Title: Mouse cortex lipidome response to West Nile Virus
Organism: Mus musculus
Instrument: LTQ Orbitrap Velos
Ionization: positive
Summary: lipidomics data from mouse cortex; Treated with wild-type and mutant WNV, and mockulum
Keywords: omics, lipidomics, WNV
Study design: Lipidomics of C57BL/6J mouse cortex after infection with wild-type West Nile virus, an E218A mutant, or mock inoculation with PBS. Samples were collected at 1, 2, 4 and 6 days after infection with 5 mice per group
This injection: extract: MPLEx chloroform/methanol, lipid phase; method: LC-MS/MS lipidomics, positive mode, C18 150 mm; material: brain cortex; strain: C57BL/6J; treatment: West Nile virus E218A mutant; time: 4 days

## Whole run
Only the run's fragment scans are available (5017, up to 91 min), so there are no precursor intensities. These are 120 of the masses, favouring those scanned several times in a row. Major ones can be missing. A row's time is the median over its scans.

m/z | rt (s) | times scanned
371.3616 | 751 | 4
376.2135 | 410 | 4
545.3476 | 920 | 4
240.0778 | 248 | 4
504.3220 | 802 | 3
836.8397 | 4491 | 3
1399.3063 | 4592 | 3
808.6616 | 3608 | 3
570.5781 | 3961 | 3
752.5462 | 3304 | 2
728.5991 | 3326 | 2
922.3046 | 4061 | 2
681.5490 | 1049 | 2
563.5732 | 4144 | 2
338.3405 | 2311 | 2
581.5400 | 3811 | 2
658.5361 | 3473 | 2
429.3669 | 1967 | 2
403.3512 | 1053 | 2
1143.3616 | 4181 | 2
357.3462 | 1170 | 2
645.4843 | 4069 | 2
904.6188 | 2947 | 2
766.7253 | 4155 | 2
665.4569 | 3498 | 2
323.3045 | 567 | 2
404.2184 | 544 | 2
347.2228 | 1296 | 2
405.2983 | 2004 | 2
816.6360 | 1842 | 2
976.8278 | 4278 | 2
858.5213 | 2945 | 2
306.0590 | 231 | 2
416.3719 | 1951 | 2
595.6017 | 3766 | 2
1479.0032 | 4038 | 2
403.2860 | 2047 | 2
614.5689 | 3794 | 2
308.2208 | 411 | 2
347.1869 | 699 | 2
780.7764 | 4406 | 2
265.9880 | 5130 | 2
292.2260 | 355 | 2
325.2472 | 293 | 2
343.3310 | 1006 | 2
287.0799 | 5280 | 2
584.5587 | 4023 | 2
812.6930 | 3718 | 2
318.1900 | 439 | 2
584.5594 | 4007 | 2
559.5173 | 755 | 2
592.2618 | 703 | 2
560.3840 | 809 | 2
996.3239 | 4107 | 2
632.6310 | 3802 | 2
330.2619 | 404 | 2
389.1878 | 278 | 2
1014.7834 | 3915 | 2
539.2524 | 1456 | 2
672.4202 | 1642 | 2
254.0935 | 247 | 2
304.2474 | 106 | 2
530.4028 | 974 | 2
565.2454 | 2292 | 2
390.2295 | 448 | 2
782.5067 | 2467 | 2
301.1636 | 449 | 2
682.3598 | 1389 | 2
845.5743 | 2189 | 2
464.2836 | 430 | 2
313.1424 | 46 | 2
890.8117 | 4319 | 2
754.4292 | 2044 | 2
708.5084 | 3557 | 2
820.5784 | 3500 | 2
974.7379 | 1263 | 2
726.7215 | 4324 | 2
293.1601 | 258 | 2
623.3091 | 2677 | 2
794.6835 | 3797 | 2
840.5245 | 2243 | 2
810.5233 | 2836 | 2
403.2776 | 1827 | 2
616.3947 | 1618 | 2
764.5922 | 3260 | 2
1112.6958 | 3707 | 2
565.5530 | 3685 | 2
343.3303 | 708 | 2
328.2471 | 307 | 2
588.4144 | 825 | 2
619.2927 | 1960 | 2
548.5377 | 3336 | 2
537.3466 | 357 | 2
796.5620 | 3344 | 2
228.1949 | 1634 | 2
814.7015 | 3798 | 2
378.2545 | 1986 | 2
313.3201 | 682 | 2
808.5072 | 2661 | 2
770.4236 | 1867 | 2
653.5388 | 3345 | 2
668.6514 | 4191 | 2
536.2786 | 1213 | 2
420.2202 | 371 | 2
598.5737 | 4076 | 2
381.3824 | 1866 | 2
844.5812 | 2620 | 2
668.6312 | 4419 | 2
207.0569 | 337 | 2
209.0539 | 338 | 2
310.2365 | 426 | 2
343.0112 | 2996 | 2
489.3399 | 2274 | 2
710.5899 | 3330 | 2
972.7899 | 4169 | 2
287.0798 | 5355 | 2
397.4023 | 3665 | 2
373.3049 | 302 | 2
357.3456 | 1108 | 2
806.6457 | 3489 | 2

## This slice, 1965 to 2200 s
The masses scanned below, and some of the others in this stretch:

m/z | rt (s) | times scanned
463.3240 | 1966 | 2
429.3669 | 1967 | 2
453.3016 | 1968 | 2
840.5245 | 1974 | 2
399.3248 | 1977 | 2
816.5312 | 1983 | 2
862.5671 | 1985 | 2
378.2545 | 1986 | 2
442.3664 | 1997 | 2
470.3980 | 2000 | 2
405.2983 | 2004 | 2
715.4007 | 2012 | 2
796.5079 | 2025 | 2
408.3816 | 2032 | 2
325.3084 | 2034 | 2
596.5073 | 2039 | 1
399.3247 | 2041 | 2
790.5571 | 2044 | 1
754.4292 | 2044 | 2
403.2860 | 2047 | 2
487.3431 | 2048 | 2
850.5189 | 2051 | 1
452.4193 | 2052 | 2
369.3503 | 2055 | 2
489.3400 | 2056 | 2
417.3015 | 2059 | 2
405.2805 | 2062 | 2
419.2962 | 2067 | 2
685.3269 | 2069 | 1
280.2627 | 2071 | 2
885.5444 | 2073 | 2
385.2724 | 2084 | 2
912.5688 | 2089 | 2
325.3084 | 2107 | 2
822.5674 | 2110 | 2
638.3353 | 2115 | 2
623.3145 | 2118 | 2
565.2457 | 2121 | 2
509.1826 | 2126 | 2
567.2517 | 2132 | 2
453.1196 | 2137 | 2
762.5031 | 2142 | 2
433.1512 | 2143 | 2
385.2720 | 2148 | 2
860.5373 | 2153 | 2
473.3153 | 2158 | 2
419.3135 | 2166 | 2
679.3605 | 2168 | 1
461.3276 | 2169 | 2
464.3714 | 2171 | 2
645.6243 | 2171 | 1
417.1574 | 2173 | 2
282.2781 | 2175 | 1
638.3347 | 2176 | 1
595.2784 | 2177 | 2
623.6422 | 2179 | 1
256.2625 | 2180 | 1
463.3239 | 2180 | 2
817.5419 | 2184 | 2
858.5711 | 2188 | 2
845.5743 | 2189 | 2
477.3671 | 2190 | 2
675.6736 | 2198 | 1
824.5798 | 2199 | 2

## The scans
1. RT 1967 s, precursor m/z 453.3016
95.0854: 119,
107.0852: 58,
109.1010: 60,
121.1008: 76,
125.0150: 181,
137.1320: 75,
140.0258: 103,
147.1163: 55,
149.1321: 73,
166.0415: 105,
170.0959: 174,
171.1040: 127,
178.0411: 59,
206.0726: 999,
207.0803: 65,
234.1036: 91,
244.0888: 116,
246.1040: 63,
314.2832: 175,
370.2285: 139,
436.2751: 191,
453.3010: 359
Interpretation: Precursor loses NH3 to 436.2751. Small ions: 170.0959 C12H12N+, 149.1321 C11H17+, 147.1163 C11H15+, 137.1320 C10H17+, 121.1008 C9H13+, 109.1010 C8H13+, 107.0852 C8H11+, 95.0854 C7H11+. Candidate ion formulas, none certain: C29H42ClN2+, score 0.39.

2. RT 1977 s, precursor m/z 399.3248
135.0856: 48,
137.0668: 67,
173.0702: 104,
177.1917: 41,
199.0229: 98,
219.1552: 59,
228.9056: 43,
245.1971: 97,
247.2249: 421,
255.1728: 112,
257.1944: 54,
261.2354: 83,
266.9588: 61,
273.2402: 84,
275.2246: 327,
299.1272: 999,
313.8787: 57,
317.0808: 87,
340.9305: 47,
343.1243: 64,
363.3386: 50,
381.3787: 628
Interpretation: Composition C27H43O2+; not identified further. A better scan would help confirm this. Much of the strong signal is not assigned to this ion.

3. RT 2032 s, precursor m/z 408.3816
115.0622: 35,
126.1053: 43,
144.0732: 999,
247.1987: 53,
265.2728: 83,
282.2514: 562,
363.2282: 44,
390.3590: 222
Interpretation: Composition C26H50NO2+; not identified further. A better scan would help confirm this. Much of the strong signal is not assigned to this ion.

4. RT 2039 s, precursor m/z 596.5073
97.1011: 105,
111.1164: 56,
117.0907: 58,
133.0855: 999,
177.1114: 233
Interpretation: Tentatively CCCCCCCCCCCCCCCCCCOCCOCCOCCOCCOCCOCCOCCO or a related isomer (C32H66O8, [M+NH4]+). Estimated probability 0.68. Likely class: Organooxygen compounds.
Fragment ions:
- m/z 97.1011 C7H13+
- m/z 111.1164 C8H15+
- m/z 117.0907 C6H13O2+

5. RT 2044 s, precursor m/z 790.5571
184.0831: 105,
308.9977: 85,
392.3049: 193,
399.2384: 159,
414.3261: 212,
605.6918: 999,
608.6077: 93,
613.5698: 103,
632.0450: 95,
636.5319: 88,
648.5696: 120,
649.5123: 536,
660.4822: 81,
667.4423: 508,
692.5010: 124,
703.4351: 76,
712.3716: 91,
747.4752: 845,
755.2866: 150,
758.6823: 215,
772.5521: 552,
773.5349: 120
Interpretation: Ion formula probably C42H81NO10P+. A better scan would help confirm this.

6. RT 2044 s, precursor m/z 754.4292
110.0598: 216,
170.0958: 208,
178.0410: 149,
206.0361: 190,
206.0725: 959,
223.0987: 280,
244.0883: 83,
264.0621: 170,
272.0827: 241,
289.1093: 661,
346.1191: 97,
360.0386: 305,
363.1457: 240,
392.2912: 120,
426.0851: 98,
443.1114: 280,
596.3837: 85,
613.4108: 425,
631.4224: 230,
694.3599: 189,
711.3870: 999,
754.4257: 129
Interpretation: Precursor loses C2H8NO4P to 613.4108. Small ions: 170.0958 C12H12N+, 110.0598 C6H8NO+.

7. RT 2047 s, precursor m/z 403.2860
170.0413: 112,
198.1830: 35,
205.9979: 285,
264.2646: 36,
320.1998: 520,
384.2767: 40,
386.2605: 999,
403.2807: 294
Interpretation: Precursor loses NH3 to 386.2605. Candidate ion formulas, none certain: C25H40ClN2+, score 0.35.

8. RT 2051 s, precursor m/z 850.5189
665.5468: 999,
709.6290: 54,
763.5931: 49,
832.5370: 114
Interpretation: Composition C46H77NO11P+; not identified further. A better scan would help confirm this. Estimated probability 0.91.
Fragment ions:
- m/z 665.5468 C44H73O4+

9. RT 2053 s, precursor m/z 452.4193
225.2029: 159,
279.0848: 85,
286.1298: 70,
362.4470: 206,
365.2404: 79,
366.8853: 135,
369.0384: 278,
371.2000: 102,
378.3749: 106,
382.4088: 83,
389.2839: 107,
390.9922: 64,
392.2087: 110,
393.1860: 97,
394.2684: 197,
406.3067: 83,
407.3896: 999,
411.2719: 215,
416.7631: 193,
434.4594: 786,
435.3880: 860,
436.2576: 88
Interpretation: Ion formula probably C27H54N3O2+.

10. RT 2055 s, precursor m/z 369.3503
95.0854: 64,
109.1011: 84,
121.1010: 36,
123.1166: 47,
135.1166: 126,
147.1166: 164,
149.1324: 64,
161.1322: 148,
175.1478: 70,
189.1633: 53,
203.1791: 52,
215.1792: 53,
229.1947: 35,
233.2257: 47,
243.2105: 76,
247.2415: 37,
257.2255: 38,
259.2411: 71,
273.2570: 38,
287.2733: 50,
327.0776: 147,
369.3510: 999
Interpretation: Tentatively Cholesterol, CC(C)CCCC(C)C1CCC2C3CC=C4CC(O)CCC4(C)C3CCC12C or a related isomer (C27H46O, [M+H-H2O]+). Estimated probability 0.61.
Structure candidates for C27H46O [M+H-H2O]+, most likely first:
- Cholesterol, CC(C)CCCC(C)C1CCC2C3CC=C4CC(O)CCC4(C)C3CCC12C: 31%
- none of these: 69%
Fragment ions:
- m/z 95.0854 C7H11+
- m/z 109.1011 C8H13+
- m/z 121.1010 C9H13+
- m/z 123.1166 C9H15+
- m/z 135.1166 C10H15+
- m/z 147.1166 C11H15+
- m/z 149.1324 C11H17+
- m/z 161.1322 C12H17+
- m/z 175.1478 C13H19+
- m/z 189.1633 C14H21+
- m/z 203.1791 C15H23+
- m/z 215.1792 C16H23+
- m/z 229.1947 C17H25+
- m/z 233.2257 C17H29+
- m/z 243.2105 C18H27+
- m/z 247.2415 C18H31+
- m/z 257.2255 C19H29+
- m/z 259.2411 C19H31+
- m/z 273.2570 C20H33+
- m/z 287.2733 C21H35+
- m/z 369.3510 precursor

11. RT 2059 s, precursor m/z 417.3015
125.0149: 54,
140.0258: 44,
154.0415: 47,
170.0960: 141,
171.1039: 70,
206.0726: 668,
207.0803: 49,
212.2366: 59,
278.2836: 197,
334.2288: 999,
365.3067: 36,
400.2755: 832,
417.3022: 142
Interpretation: Precursor loses NH3 to 400.2755. Small ions: 170.0960 C12H12N+. Candidate ion formulas, none certain: C26H42ClN2+, score 0.23.

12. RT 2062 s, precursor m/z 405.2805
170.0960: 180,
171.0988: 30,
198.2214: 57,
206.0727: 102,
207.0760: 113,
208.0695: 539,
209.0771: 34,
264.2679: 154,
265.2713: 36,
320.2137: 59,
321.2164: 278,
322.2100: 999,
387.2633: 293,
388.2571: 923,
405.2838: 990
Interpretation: Small ions: 170.0960 C12H12N+. Candidate ion formulas, none certain: C20H38N4NaO3+, score 0.15.

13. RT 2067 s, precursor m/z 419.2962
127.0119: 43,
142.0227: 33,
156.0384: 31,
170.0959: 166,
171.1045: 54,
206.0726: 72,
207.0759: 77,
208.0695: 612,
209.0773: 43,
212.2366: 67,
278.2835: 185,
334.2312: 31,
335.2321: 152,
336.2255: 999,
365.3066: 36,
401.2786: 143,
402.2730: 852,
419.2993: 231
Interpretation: Small ions: 170.0959 C12H12N+. Candidate ion formulas, none certain: C21H40N4NaO3+, score 0.09.

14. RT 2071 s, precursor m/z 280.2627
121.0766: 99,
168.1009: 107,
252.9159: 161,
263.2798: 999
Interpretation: Ion formula probably C18H34NO+. Much of the strong signal is not assigned to this ion.

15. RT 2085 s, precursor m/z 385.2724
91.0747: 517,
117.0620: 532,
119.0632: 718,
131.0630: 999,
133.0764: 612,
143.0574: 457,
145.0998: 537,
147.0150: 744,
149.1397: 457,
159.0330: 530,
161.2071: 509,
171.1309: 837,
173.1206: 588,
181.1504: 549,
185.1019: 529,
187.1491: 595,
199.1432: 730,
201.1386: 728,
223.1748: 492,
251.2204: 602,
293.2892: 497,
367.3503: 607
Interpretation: Composition C25H37O3+; not identified further. A better scan would help confirm this. Much of the strong signal is not assigned to this ion.

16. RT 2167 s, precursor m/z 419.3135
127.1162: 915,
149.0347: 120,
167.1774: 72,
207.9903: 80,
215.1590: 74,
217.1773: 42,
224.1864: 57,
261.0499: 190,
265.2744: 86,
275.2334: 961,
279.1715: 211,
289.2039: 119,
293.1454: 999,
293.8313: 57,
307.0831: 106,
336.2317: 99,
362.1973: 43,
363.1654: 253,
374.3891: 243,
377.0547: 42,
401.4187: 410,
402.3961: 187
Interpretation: Composition C26H43O4+; not identified further. A better scan would help confirm this. Much of the strong signal is not assigned to this ion.

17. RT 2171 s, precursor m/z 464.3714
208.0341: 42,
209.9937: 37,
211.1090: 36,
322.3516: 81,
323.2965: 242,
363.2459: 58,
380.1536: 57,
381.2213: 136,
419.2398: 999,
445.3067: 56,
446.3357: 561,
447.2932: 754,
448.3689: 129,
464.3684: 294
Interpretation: Composition C28H50NO4+; not identified further. A better scan would help confirm this. Much of the strong signal is not assigned to this ion.

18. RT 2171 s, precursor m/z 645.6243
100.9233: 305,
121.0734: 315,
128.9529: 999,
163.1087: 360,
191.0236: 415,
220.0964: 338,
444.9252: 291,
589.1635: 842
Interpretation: Ion formula probably C40H82N2NaO2+. This ion alone may not settle the call.

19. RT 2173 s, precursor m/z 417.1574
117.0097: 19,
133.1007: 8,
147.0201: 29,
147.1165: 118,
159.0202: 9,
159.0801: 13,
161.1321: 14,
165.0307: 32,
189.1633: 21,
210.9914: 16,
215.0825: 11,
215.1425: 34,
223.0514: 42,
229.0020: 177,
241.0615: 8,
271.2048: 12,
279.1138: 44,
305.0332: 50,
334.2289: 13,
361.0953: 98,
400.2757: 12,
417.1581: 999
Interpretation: Ion C19H31O6P2+, likely [M+H]+ of C19H30O6P2; structure open. Estimated probability 0.81.
Structure candidates for C19H30O6P2 [M+H]+, most likely first:
- CC(C)(C)c1ccc(OP2OCC3(COP(O)OC3)CO2)c(C(C)(C)C)c1: 50%
- none of these: 50%
Fragment ions:
- m/z 133.1007 C10H13+
- m/z 147.0201 C5H8O3P+
- m/z 147.1165 C11H15+
- m/z 159.0202 C6H8O3P+
- m/z 159.0801 C11H11O+
- m/z 161.1321 C12H17+
- m/z 189.1633 C14H21+
- m/z 210.9914 C5H9O5P2+
- m/z 215.0825 C10H16O3P+
- m/z 215.1425 C15H19O+
- m/z 223.0514 C11H12O3P+
- m/z 229.0020 C5H11O6P2+
- m/z 279.1138 C15H20O3P+
- m/z 305.0332 C11H15O6P2+
- m/z 361.0953 C15H23O6P2+
- m/z 417.1581 precursor

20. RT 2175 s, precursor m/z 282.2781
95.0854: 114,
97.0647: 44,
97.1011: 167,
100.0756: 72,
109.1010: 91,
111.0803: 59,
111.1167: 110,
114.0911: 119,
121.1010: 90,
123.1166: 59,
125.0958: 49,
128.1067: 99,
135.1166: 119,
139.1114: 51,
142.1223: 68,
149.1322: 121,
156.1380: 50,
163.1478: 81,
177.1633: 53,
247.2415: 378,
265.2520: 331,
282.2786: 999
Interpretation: Tentatively the lipid FA 18:1 amide (C18H35NO, [M+H]+). Estimated probability 0.53.
Fragment ions:
- m/z 95.0854 C7H11+
- m/z 97.0647 C6H9O+
- m/z 97.1011 C7H13+
- m/z 100.0756 C5H10NO+
- m/z 109.1010 C8H13+
- m/z 111.0803 C7H11O+
- m/z 111.1167 C8H15+
- m/z 114.0911 C6H12NO+
- m/z 121.1010 C9H13+
- m/z 123.1166 C9H15+
- m/z 125.0958 C8H13O+
- m/z 128.1067 C7H14NO+
- m/z 135.1166 C10H15+
- m/z 139.1114 C9H15O+
- m/z 142.1223 C8H16NO+
- m/z 149.1322 C11H17+
- m/z 156.1380 C9H18NO+
- m/z 247.2415 C18H31+
- m/z 265.2520 C18H33O+
- m/z 282.2786 precursor

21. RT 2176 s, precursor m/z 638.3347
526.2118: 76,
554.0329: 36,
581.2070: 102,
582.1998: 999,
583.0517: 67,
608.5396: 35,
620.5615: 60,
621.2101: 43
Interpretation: Ion formula probably C33H54NO7P2+. This ion alone may not settle the call. Much of the strong signal is not assigned to this ion.

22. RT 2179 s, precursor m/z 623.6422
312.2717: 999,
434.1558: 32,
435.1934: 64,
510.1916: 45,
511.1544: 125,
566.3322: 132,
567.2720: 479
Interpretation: Ion formula probably C40H83N2O2+. A better scan would help confirm this.

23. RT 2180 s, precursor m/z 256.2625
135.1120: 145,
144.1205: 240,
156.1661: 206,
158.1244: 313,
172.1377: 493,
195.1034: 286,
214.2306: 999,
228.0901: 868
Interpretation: Ion formula probably C16H34NO+.

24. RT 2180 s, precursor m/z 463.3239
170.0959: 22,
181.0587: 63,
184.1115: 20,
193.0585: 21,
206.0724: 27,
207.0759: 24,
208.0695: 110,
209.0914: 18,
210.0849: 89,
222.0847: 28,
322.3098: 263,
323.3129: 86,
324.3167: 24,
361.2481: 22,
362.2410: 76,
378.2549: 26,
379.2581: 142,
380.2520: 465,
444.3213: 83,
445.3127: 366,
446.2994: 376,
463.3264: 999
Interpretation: Precursor loses NH3 to 446.2994. Candidate ion formulas, none certain: C23H44N4NaO4+, score 0.62. If right, neutral C23H44N4O4, [M+Na]+. Assuming C23H44N4NaO4+: fragment formulas: 446.2994 C23H41N3NaO4+, 445.3127 C23H42N4NaO3+, 379.2581 C21H35N2O4+, 362.2410 C18H33N3NaO3+, 361.2481 C21H33N2O3+, 322.3098 C21H40NO+, 222.0847 C8H13N3NaO3+, 210.0849 C7H13N3NaO3+, 208.0695 C7H11N3NaO3+, 207.0759 C10H11N2O3+, 193.0585 C7H10N2NaO3+, 184.1115 C13H14N+, 181.0587 C6H10N2NaO3+, 170.0959 C12H12N+.

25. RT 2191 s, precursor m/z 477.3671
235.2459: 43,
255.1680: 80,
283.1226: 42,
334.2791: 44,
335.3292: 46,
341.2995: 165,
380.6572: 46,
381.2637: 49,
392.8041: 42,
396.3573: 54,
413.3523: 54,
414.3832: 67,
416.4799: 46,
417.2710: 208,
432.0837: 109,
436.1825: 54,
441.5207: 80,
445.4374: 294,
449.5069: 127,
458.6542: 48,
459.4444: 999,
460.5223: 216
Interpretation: Ion formula probably C28H49N2O4+. A better scan would help confirm this.

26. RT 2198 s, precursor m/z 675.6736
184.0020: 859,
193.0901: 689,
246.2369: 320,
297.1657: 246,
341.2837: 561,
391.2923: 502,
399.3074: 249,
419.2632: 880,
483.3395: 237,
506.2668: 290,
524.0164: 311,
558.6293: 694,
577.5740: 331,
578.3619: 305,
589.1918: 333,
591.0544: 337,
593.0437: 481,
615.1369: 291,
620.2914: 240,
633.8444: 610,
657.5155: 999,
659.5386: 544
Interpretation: Ion formula probably C44H87N2O2+. This ion alone may not settle the call.

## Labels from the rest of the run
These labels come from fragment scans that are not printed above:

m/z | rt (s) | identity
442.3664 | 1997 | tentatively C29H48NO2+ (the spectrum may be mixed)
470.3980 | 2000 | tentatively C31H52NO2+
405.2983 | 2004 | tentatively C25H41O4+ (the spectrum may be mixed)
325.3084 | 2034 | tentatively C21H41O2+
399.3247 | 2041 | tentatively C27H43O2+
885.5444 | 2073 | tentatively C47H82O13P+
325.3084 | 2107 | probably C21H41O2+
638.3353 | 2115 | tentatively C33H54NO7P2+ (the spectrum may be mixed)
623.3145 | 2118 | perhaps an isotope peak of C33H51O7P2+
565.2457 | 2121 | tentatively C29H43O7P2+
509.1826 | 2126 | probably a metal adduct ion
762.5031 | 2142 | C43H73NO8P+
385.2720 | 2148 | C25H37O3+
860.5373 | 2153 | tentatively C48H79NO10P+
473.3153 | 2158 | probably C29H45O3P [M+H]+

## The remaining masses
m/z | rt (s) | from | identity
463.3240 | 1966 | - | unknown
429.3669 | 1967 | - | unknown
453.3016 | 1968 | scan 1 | unknown
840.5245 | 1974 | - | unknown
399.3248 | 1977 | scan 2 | probably C27H43O2+ (the spectrum may be mixed)
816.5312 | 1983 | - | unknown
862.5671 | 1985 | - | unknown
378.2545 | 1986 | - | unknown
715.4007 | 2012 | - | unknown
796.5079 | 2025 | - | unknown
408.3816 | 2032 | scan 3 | probably C26H50NO2+ (the spectrum may be mixed)
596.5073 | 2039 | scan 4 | tentatively CCCCCCCCCCCCCCCCCCOCCOCCOCCOCCOCCOCCOCCO or an isomer, C32H66O8 [M+NH4]+, usually a lab contaminant
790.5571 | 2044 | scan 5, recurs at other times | tentatively C42H81NO10P+ (perhaps background, or a peak's tail)
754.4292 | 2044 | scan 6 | unknown
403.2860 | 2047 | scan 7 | unknown
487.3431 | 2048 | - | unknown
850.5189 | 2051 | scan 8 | probably C46H77NO11P+
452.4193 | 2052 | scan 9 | tentatively C27H54N3O2+
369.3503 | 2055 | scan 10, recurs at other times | tentatively Cholesterol or an isomer, C27H46O [M+H-H2O]+ (perhaps background, or a peak's tail)
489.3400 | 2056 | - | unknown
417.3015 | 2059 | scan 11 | unknown
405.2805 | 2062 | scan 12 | unknown
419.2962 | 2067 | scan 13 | unknown
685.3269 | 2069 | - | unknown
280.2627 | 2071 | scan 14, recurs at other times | tentatively C18H34NO+ (the spectrum may be mixed) (perhaps background, or a peak's tail)
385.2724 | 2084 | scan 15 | probably C25H37O3+ (the spectrum may be mixed)
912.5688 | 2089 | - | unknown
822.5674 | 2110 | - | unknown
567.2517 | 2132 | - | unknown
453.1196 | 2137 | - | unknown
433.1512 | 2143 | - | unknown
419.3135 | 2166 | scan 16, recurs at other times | probably C26H43O4+ (the spectrum may be mixed) (perhaps background, or a peak's tail)
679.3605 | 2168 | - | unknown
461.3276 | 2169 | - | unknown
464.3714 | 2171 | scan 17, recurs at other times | probably C28H50NO4+ (the spectrum may be mixed) (perhaps background, or a peak's tail)
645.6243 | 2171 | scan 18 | tentatively C40H82N2NaO2+
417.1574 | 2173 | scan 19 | probably C19H30O6P2 [M+H]+
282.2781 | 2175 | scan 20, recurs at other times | tentatively FA 18:1 amide, C18H35NO [M+H]+, usually a lab contaminant (perhaps background, or a peak's tail)
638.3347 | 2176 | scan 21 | tentatively C33H54NO7P2+ (the spectrum may be mixed)
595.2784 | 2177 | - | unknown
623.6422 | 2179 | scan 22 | tentatively C40H83N2O2+
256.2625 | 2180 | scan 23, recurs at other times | tentatively C16H34NO+ (perhaps background, or a peak's tail)
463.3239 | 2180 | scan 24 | unknown
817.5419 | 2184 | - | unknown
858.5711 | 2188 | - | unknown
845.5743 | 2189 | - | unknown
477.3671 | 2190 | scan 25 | tentatively C28H49N2O4+
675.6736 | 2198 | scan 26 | tentatively C44H87N2O2+
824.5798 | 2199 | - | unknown